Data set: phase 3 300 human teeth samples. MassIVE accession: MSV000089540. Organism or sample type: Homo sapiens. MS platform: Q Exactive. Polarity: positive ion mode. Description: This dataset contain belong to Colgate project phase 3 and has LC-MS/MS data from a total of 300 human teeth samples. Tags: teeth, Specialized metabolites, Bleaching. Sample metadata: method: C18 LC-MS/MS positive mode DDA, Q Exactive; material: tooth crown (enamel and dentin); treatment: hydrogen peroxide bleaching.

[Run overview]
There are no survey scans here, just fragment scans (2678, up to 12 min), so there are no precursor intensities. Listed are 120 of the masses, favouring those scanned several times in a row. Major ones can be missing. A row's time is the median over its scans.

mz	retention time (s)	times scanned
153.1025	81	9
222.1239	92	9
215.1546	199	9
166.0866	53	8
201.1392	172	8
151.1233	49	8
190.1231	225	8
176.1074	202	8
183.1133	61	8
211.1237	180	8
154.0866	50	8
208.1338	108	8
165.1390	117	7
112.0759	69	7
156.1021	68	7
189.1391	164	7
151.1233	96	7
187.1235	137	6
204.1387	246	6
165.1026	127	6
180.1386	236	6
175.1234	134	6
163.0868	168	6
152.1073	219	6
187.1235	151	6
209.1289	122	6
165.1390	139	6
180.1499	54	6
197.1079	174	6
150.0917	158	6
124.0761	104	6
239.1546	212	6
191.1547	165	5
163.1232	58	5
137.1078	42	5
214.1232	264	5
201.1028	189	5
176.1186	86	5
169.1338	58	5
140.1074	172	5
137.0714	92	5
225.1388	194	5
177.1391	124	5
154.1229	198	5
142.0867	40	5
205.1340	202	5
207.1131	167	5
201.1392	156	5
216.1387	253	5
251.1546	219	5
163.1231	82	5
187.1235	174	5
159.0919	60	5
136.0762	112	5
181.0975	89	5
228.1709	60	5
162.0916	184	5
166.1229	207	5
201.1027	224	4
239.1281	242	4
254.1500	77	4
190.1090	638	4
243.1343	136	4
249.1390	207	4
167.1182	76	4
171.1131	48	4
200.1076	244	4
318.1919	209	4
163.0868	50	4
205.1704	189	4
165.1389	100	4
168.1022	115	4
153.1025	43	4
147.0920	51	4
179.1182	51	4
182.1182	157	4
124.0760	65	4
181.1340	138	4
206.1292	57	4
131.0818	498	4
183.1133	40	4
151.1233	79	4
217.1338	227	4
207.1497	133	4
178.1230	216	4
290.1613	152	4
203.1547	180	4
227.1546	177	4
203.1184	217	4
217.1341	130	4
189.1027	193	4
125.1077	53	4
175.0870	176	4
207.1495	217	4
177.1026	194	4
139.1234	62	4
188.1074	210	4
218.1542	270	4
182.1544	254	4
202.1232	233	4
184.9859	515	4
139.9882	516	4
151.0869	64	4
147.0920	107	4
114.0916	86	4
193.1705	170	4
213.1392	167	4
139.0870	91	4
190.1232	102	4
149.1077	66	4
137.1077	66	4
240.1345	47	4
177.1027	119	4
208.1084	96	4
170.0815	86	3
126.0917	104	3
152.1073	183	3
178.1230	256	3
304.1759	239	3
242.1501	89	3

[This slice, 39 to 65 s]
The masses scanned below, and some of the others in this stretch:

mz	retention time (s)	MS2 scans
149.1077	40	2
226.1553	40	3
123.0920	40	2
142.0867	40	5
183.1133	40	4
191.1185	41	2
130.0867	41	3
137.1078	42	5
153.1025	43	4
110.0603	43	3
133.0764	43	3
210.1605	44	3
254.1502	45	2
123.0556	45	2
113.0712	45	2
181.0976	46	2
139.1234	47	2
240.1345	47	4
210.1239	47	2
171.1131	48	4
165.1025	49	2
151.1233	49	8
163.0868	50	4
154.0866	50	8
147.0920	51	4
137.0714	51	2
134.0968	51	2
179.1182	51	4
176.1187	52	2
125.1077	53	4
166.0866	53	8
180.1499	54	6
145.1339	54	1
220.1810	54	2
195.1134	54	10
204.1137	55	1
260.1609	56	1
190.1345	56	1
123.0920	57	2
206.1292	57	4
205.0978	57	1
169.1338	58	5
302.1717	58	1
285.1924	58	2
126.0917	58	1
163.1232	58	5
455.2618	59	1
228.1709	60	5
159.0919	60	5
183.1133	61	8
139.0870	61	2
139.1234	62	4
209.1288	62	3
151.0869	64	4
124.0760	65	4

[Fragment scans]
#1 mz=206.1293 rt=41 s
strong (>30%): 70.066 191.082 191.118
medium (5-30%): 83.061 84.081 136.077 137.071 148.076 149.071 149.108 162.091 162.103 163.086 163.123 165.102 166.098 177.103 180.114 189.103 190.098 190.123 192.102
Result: Tentative composition C11H16N3O+. A better scan would help confirm this. Estimated probability 0.87.
Peak assignments: 70.066: C4H8N+ | 83.061: C4H7N2+ | 84.081: C5H10N+ | 136.077: C8H10NO+ (loss of C3H6N2) | 137.071: C7H9N2O+ (loss of C4H7N) | 148.076: C9H10NO+ (loss of C2H6N2) | 149.071: C8H9N2O+ (loss of C3H7N) | 149.108: C9H13N2+ (loss of C2H3NO) | 162.091: C10H12NO+ (loss of CH4N2) | 162.103: C9H12N3+ (loss of C2H4O) | 163.086: C9H11N2O+ (loss of C2H5N) | 163.123: C10H15N2+ (loss of HNCO) | 165.102: C9H13N2O+ (loss of C2H3N) | 166.098: C8H12N3O+ (loss of C3H4) | 177.103: C10H13N2O+ (loss of CH3N) | 180.114: C9H14N3O+ (loss of C2H2) | 189.103: C11H13N2O+ (loss of NH3) | 190.098: C10H12N3O+ (loss of CH4)

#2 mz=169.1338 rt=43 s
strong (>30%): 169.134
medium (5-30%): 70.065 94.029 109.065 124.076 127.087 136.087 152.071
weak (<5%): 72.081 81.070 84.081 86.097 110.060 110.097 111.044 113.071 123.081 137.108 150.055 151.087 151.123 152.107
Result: Ion formula C9H17N2O+; adduct and structure open. May be an in-source fragment. Estimated probability 0.99.
Peak assignments: 70.065: C4H8N+ (loss of C5H9NO) | 72.081: C4H10N+ (loss of C5H7NO) | 81.070: C6H9+ (loss of C3H8N2O) | 84.081: C5H10N+ (loss of C4H7NO) | 86.097: C5H12N+ (loss of C4H5NO) | 109.065: C7H9O+ (loss of C2H8N2) | 110.060: C6H8NO+ (loss of C3H9N) | 110.097: C7H12N+ (loss of C2H5NO) | 113.071: C5H9N2O+ (loss of C4H8) | 123.081: C8H11O+ (loss of CH6N2) | 124.076: C7H10NO+ (loss of C2H7N) | 127.087: C6H11N2O+ (loss of C3H6) | 137.108: C8H13N2+ (loss of CH4O) | 151.123: C9H15N2+ (loss of H2O) | 152.107: C9H14NO+ (loss of NH3) | 169.134: C9H17N2O+ (precursor)

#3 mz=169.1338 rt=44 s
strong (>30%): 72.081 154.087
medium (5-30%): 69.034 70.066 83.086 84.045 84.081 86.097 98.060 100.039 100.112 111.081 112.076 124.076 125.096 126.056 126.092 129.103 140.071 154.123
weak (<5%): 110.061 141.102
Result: Ion formula C9H17N2O+; adduct and structure open. May be an in-source fragment. Estimated probability 0.91.
Peak assignments: 69.034: C4H5O+ | 70.066: C4H8N+ (loss of C5H9NO) | 72.081: C4H10N+ (loss of C5H7NO) | 83.086: C6H11+ (loss of C3H6N2O) | 84.045: C4H6NO+ (loss of C5H11N) | 84.081: C5H10N+ (loss of C4H7NO) | 86.097: C5H12N+ (loss of C4H5NO) | 98.060: C5H8NO+ (loss of C4H9N) | 100.112: C6H14N+ (loss of C3H3NO) | 110.061: C6H8NO+ (loss of C3H9N) | 111.081: C7H11O+ (loss of C2H6N2) | 112.076: C6H10NO+ (loss of C3H7N) | 124.076: C7H10NO+ (loss of C2H7N) | 125.096: C8H13O+ (loss of CH4N2) | 126.092: C7H12NO+ (loss of C2H5N) | 129.103: C6H13N2O+ (loss of C3H4) | 141.102: C7H13N2O+ (loss of C2H4)

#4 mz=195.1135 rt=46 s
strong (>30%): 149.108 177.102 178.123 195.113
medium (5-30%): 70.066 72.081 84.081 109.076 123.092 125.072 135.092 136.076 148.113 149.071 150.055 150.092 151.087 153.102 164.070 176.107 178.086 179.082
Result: Tentative composition C10H15N2O2+. Estimated probability 0.82.
Peak assignments: 70.066: C4H8N+ | 72.081: C4H10N+ | 84.081: C5H10N+ | 109.076: C6H9N2+ (loss of C4H6O2) | 123.092: C7H11N2+ (loss of C3H4O2) | 125.072: C6H9N2O+ (loss of C4H6O) | 135.092: C8H11N2+ (loss of C2H4O2) | 136.076: C8H10NO+ (loss of C2H5NO) | 149.071: C8H9N2O+ (loss of C2H6O) | 149.108: C9H13N2+ (loss of CH2O2) | 150.055: C8H8NO2+ (loss of C2H7N) | 150.092: C9H12NO+ (loss of CH3NO) | 151.087: C8H11N2O+ (loss of C2H4O) | 153.102: C8H13N2O+ (loss of C2H2O) | 164.070: C9H10NO2+ (loss of CH5N) | 177.102: C10H13N2O+ (loss of H2O) | 178.086: C10H12NO2+ (loss of NH3) | 179.082: C9H11N2O2+ (loss of CH4) | 195.113: C10H15N2O2+ (precursor)

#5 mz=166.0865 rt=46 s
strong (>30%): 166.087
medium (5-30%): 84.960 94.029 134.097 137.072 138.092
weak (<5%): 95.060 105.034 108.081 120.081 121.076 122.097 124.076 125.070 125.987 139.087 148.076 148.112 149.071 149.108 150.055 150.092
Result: Ion formula C9H12NO2+; adduct and structure open.

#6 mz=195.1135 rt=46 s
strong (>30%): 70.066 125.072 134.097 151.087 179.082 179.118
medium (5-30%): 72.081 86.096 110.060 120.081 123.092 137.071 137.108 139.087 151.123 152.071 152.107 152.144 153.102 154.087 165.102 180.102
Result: Tentative composition C10H15N2O2+. Estimated probability 0.78.
Peak assignments: 70.066: C4H8N+ | 72.081: C4H10N+ | 86.096: C5H12N+ | 110.060: C6H8NO+ (loss of C4H7NO) | 120.081: C8H10N+ (loss of C2H5NO2) | 123.092: C7H11N2+ (loss of C3H4O2) | 125.072: C6H9N2O+ (loss of C4H6O) | 134.097: C9H12N+ (loss of CH3NO2) | 137.071: C7H9N2O+ (loss of C3H6O) | 137.108: C8H13N2+ (loss of C2H2O2) | 139.087: C7H11N2O+ (loss of C3H4O) | 151.087: C8H11N2O+ (loss of C2H4O) | 151.123: C9H15N2+ (loss of CO2) | 152.071: C8H10NO2+ (loss of C2H5N) | 152.107: C9H14NO+ (loss of HNCO) | 153.102: C8H13N2O+ (loss of C2H2O) | 154.087: C8H12NO2+ (loss of C2H3N) | 165.102: C9H13N2O+ (loss of CH2O) | 179.082: C9H11N2O2+ (loss of CH4)

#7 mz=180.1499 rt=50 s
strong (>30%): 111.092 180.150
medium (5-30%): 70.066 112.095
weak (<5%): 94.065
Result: Ion formula C10H18N3+; adduct and structure open. Estimated probability 0.99.
Peak assignments: 70.066: C4H8N+ | 94.065: C6H8N+ (loss of C4H10N2) | 111.092: C6H11N2+ (loss of C4H7N) | 180.150: C10H18N3+ (precursor)

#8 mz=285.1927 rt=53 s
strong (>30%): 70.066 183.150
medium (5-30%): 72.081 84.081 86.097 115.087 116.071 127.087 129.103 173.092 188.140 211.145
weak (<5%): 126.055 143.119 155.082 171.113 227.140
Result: Formula C13H24N4O3, ion [M+H]+. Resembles Melanostatin (CC(C)CC(NC(=O)C1CCCN1)C(=O)NCC(N)=O) but not peak for peak; possibly an isomer. Compound class: Organic acids and derivatives > Carboxylic acids and derivatives.
Peak assignments: 70.066: C4H8N+ | 86.097: C5H12N+ | 143.119: C7H15N2O+ | 171.113: C8H15N2O2+ | 183.150: C10H19N2O+ | 188.140: C8H18N3O2+ (loss of C5H7NO) | 211.145: C11H19N2O2+ (loss of C2H6N2O)

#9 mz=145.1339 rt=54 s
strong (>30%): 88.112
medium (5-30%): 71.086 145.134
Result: Ion C7H17N2O+, likely [M+H]+ of C7H16N2O; structure open. Estimated probability 0.99. Likely class: Carboxylic acids and derivatives.
Peak assignments: 71.086: C5H11+ (loss of C2H6N2O) | 88.112: C5H14N+ (loss of C2H3NO) | 145.134: C7H17N2O+ (precursor)

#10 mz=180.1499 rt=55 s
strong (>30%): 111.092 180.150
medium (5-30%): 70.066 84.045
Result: Ion formula C10H18N3+; adduct and structure open. Estimated probability 0.99.
Peak assignments: 70.066: C4H8N+ | 111.092: C6H11N2+ (loss of C4H7N) | 180.150: C10H18N3+ (precursor)

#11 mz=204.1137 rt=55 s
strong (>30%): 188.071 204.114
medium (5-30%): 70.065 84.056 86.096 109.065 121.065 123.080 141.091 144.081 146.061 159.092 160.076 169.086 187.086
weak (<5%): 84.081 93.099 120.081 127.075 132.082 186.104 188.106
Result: Tentative composition C11H14N3O+. This ion alone may not settle the call. Estimated probability 0.89.
Peak assignments: 70.065: C4H8N+ | 84.056: C3H6N3+ | 84.081: C5H10N+ | 109.065: C7H9O+ (loss of C4H5N3) | 120.081: C8H10N+ (loss of C3H4N2O) | 121.065: C8H9O+ (loss of C3H5N3) | 123.080: C8H11O+ (loss of C3H3N3) | 132.082: C9H10N+ (loss of C2H4N2O) | 144.081: C10H10N+ (loss of CH4N2O) | 146.061: C9H8NO+ (loss of C2H6N2) | 159.092: C10H11N2+ (loss of CH3NO) | 160.076: C10H10NO+ (loss of CH4N2) | 186.104: C11H12N3+ (loss of H2O) | 187.086: C11H11N2O+ (loss of NH3) | 204.114: C11H14N3O+ (precursor)

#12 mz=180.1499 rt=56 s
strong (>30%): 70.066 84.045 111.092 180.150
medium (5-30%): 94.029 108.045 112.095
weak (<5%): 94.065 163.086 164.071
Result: Ion formula C10H18N3+; adduct and structure open. Estimated probability 0.99.
Peak assignments: 70.066: C4H8N+ | 94.065: C6H8N+ (loss of C4H10N2) | 111.092: C6H11N2+ (loss of C4H7N) | 180.150: C10H18N3+ (precursor)

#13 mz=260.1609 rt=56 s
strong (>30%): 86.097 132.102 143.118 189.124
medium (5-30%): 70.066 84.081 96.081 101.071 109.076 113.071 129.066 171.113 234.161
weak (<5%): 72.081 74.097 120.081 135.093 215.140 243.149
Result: Ion C11H22N3O4+, likely [M+H]+ of C11H21N3O4; structure open. Estimated probability 0.98. Likely class: Polypeptides.
Peak assignments: 70.066: C4H8N+ | 72.081: C4H10N+ | 74.097: C4H12N+ | 84.081: C5H10N+ | 86.097: C5H12N+ | 96.081: C6H10N+ | 101.071: C4H9N2O+ | 109.076: C6H9N2+ | 113.071: C5H9N2O+ | 120.081: C8H10N+ | 129.066: C5H9N2O2+ | 132.102: C6H14NO2+ | 135.093: C8H11N2+ | 143.118: C7H15N2O+ | 171.113: C8H15N2O2+ (loss of C3H7NO2) | 189.124: C8H17N2O3+ (loss of C3H5NO) | 215.140: C10H19N2O3+ (loss of CH3NO)
Structure candidates for C11H21N3O4 [M+H]+, most likely first: Ala-Gly-Leu, CC(C)CC(NC(=O)CNC(=O)C(C)N)C(=O)O, p=0.45 | Ala-Gly-Ile, CCC(C)C(NC(=O)CNC(=O)C(C)N)C(=O)O, p=0.07 | other, p=0.48

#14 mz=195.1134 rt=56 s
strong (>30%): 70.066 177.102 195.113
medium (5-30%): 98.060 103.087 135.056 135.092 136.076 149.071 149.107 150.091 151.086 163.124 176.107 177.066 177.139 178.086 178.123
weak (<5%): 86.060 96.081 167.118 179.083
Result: Ion formula C10H15N2O2+; adduct and structure open. Estimated probability 0.91.
Peak assignments: 70.066: C4H8N+ | 86.060: C4H8NO+ | 96.081: C6H10N+ (loss of C4H5NO2) | 98.060: C5H8NO+ (loss of C5H7NO) | 103.087: C4H11N2O+ (loss of C6H4O) | 135.056: C7H7N2O+ (loss of C3H8O) | 135.092: C8H11N2+ (loss of C2H4O2) | 136.076: C8H10NO+ (loss of C2H5NO) | 149.071: C8H9N2O+ (loss of C2H6O) | 149.107: C9H13N2+ (loss of CH2O2) | 150.091: C9H12NO+ (loss of CH3NO) | 151.086: C8H11N2O+ (loss of C2H4O) | 167.118: C9H15N2O+ (loss of CO) | 177.102: C10H13N2O+ (loss of H2O) | 178.086: C10H12NO2+ (loss of NH3) | 179.083: C9H11N2O2+ (loss of CH4) | 195.113: C10H15N2O2+ (precursor)
Structure candidates for C10H14N2O2 [M+H]+, most likely first: O=C1C2CCCN2C(=O)C2CCCN12, p=0.18 | Laccarin, CC(O)=C1C(O)=NC2C1=NCCC2C, p=0.07 | other, p=0.75

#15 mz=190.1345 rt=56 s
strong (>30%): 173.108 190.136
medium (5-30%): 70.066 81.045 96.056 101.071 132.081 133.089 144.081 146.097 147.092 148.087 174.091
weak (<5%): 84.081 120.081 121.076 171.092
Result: Ion formula C11H16N3+; adduct and structure open. Estimated probability 0.99.
Peak assignments: 70.066: C4H8N+ | 81.045: C4H5N2+ | 84.081: C5H10N+ | 96.056: C4H6N3+ (loss of C7H10) | 120.081: C8H10N+ (loss of C3H6N2) | 121.076: C7H9N2+ (loss of C4H7N) | 132.081: C9H10N+ (loss of C2H6N2) | 144.081: C10H10N+ (loss of CH6N2) | 146.097: C10H12N+ (loss of CH4N2) | 147.092: C9H11N2+ (loss of C2H5N) | 148.087: C8H10N3+ (loss of C3H6) | 173.108: C11H13N2+ (loss of NH3) | 190.136: C11H16N3+ (precursor)

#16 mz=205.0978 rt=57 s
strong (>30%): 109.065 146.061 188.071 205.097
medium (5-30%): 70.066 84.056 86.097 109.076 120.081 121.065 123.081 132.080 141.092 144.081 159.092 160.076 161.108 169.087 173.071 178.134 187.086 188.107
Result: Ion C11H13N2O2+, likely [M+H]+ of C11H12N2O2; structure open. Estimated probability 0.96.
Peak assignments: 70.066: C4H8N+ | 109.065: C7H9O+ (loss of C4H4N2O) | 109.076: C6H9N2+ (loss of C5H4O2) | 120.081: C8H10N+ (loss of C3H3NO2) | 121.065: C8H9O+ (loss of C3H4N2O) | 123.081: C8H11O+ (loss of C3H2N2O) | 132.080: C9H10N+ (loss of C2H3NO2) | 144.081: C10H10N+ (loss of CH3NO2) | 146.061: C9H8NO+ (loss of C2H5NO) | 159.092: C10H11N2+ (loss of CH2O2) | 160.076: C10H10NO+ (loss of CH3NO) | 161.108: C10H13N2+ (loss of CO2) | 173.071: C10H9N2O+ (loss of CH4O) | 188.071: C11H10NO2+ (loss of NH3) | 205.097: C11H13N2O2+ (precursor)
Structure candidates for C11H12N2O2 [M+H]+, most likely first: Tryptophan, NC(Cc1c[nH]c2ccccc12)C(=O)O, p=0.39 | other, p=0.61

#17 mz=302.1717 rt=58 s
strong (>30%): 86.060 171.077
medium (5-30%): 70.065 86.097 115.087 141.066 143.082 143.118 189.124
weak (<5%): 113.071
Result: Ion C13H24N3O5+, likely [M+H]+ of C13H23N3O5; structure open. Estimated probability 0.98. Likely class: Carboxylic acids and derivatives.
Peak assignments: 70.065: C4H8N+ | 86.060: C4H8NO+ | 86.097: C5H12N+ | 113.071: C5H9N2O+ | 115.087: C5H11N2O+ | 141.066: C6H9N2O2+ | 143.082: C6H11N2O2+ | 143.118: C7H15N2O+ | 171.077: C7H11N2O3+ | 189.124: C8H17N2O3+
Structure candidates for C13H23N3O5 [M+H]+, most likely first: CC(C)CC(NC(=O)CNC(=O)C1CC(O)CN1)C(=O)O (in silico), p=0.10 | CCC(C)C(NC(=O)CNC(=O)C1CC(O)CN1)C(=O)O (in silico), p=0.06 | other, p=0.84

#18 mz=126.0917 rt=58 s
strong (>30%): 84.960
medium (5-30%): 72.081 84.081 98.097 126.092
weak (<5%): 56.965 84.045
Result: Tentative composition C7H12NO+. This ion alone may not settle the call. Some main peaks are unassigned, so the spectrum may be mixed.

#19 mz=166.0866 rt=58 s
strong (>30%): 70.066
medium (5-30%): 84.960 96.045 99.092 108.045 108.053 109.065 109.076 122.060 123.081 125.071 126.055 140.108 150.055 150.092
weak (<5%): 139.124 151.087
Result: Ion formula C9H12NO2+; adduct and structure open. Estimated probability 0.99.
Peak assignments: 70.066: C4H8N+ (loss of C5H4O2) | 96.045: C5H6NO+ (loss of C4H6O) | 108.045: C6H6NO+ (loss of C3H6O) | 109.065: C7H9O+ (loss of C2H3NO) | 122.060: C7H8NO+ (loss of C2H4O) | 123.081: C8H11O+ (loss of HNCO) | 126.055: C6H8NO2+ (loss of C3H4) | 150.055: C8H8NO2+ (loss of CH4)

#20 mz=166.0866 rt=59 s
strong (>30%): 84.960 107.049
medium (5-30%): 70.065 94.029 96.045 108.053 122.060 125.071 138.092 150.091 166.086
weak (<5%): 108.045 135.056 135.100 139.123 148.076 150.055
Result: Ion formula C9H12NO2+; adduct and structure open. Estimated probability 0.99.
Peak assignments: 70.065: C4H8N+ (loss of C5H4O2) | 94.029: C5H4NO+ (loss of C4H8O) | 96.045: C5H6NO+ (loss of C4H6O) | 107.049: C7H7O+ (loss of C2H5NO) | 108.045: C6H6NO+ (loss of C3H6O) | 122.060: C7H8NO+ (loss of C2H4O) | 138.092: C8H12NO+ (loss of CO) | 148.076: C9H10NO+ (loss of H2O) | 150.055: C8H8NO2+ (loss of CH4) | 166.086: C9H12NO2+ (precursor)

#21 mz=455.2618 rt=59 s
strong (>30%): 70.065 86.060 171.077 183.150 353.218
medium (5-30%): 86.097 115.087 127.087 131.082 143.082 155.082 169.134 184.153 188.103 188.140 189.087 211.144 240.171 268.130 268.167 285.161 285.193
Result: Ion C20H35N6O6+, likely [M+H]+ of C20H34N6O6; structure open. Estimated probability 0.99. Likely class: Polypeptides.
Peak assignments: 70.065: C4H8N+ | 86.060: C4H8NO+ | 86.097: C5H12N+ | 115.087: C5H11N2O+ | 127.087: C6H11N2O+ | 131.082: C5H11N2O2+ | 143.082: C6H11N2O2+ | 155.082: C7H11N2O2+ | 169.134: C9H17N2O+ | 171.077: C7H11N2O3+ | 183.150: C10H19N2O+ | 188.103: C7H14N3O3+ | 188.140: C8H18N3O2+ | 189.087: C7H13N2O4+ | 211.144: C11H19N2O2+ | 240.171: C12H22N3O2+ | 268.130: C12H18N3O4+ | 285.161: C17H21N2O2+ | 285.193: C13H25N4O3+ | 353.218: C17H29N4O4+

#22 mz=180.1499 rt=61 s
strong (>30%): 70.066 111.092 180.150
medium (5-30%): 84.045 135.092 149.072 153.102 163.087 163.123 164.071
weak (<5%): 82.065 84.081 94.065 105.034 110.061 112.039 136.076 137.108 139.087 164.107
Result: Ion formula C10H18N3+; adduct and structure open. Estimated probability 0.99.
Peak assignments: 70.066: C4H8N+ | 82.065: C5H8N+ (loss of C5H10N2) | 84.081: C5H10N+ (loss of C5H8N2) | 94.065: C6H8N+ (loss of C4H10N2) | 111.092: C6H11N2+ (loss of C4H7N) | 135.092: C8H11N2+ (loss of C2H7N) | 137.108: C8H13N2+ (loss of C2H5N) | 163.123: C10H15N2+ (loss of NH3) | 180.150: C10H18N3+ (precursor)

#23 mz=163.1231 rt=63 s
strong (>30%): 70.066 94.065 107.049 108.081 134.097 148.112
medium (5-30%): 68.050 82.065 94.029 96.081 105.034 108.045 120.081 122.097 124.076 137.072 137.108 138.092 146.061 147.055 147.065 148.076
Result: Ion formula C10H15N2+; adduct and structure open. Estimated probability 0.97.
Peak assignments: 68.050: C4H6N+ (loss of C6H9N) | 70.066: C4H8N+ (loss of C6H7N) | 82.065: C5H8N+ (loss of C5H7N) | 94.065: C6H8N+ (loss of C4H7N) | 96.081: C6H10N+ (loss of C4H5N) | 108.081: C7H10N+ (loss of C3H5N) | 120.081: C8H10N+ (loss of C2H5N) | 122.097: C8H12N+ (loss of C2H3N) | 134.097: C9H12N+ (loss of CH3N) | 137.108: C8H13N2+ (loss of C2H2)

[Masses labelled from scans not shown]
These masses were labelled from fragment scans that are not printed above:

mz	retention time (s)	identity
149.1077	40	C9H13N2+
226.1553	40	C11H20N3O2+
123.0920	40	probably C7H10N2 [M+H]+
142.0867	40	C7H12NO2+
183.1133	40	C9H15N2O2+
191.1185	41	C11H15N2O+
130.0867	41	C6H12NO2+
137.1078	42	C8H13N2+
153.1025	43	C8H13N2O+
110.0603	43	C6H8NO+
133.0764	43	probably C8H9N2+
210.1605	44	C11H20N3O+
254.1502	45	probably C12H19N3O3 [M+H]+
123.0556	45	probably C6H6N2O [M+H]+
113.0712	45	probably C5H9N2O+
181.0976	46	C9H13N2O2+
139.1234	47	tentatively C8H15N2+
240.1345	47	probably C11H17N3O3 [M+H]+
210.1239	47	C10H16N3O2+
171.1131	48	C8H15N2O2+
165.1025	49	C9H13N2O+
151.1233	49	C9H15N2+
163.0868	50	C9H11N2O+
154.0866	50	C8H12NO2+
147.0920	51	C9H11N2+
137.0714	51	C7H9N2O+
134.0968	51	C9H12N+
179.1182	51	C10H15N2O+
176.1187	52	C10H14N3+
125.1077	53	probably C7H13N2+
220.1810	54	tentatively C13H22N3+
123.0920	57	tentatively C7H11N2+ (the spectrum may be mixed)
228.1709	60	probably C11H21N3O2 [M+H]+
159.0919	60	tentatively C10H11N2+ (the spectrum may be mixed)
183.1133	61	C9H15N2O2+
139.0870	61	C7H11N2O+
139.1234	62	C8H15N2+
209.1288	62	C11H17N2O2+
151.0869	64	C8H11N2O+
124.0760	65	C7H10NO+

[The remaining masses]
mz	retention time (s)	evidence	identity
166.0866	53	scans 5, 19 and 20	probably C9H12NO2+
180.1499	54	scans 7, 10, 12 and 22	C10H18N3+
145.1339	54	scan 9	probably C7H16N2O [M+H]+
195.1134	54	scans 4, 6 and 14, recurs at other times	tentatively C10H15N2O2+ (perhaps background, or a peak's tail)
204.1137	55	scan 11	tentatively C11H14N3O+
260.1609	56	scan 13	probably C11H21N3O4 [M+H]+
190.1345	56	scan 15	C11H16N3+
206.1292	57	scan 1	tentatively C11H16N3O+
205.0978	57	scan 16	probably C11H12N2O2 [M+H]+
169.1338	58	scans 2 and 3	C9H17N2O+
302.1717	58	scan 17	probably C13H23N3O5 [M+H]+
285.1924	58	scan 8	tentatively Melanostatin or an isomer, C13H24N4O3 [M+H]+
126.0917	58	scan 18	tentatively C7H12NO+ (the spectrum may be mixed)
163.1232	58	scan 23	C10H15N2+
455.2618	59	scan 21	probably C20H34N6O6 [M+H]+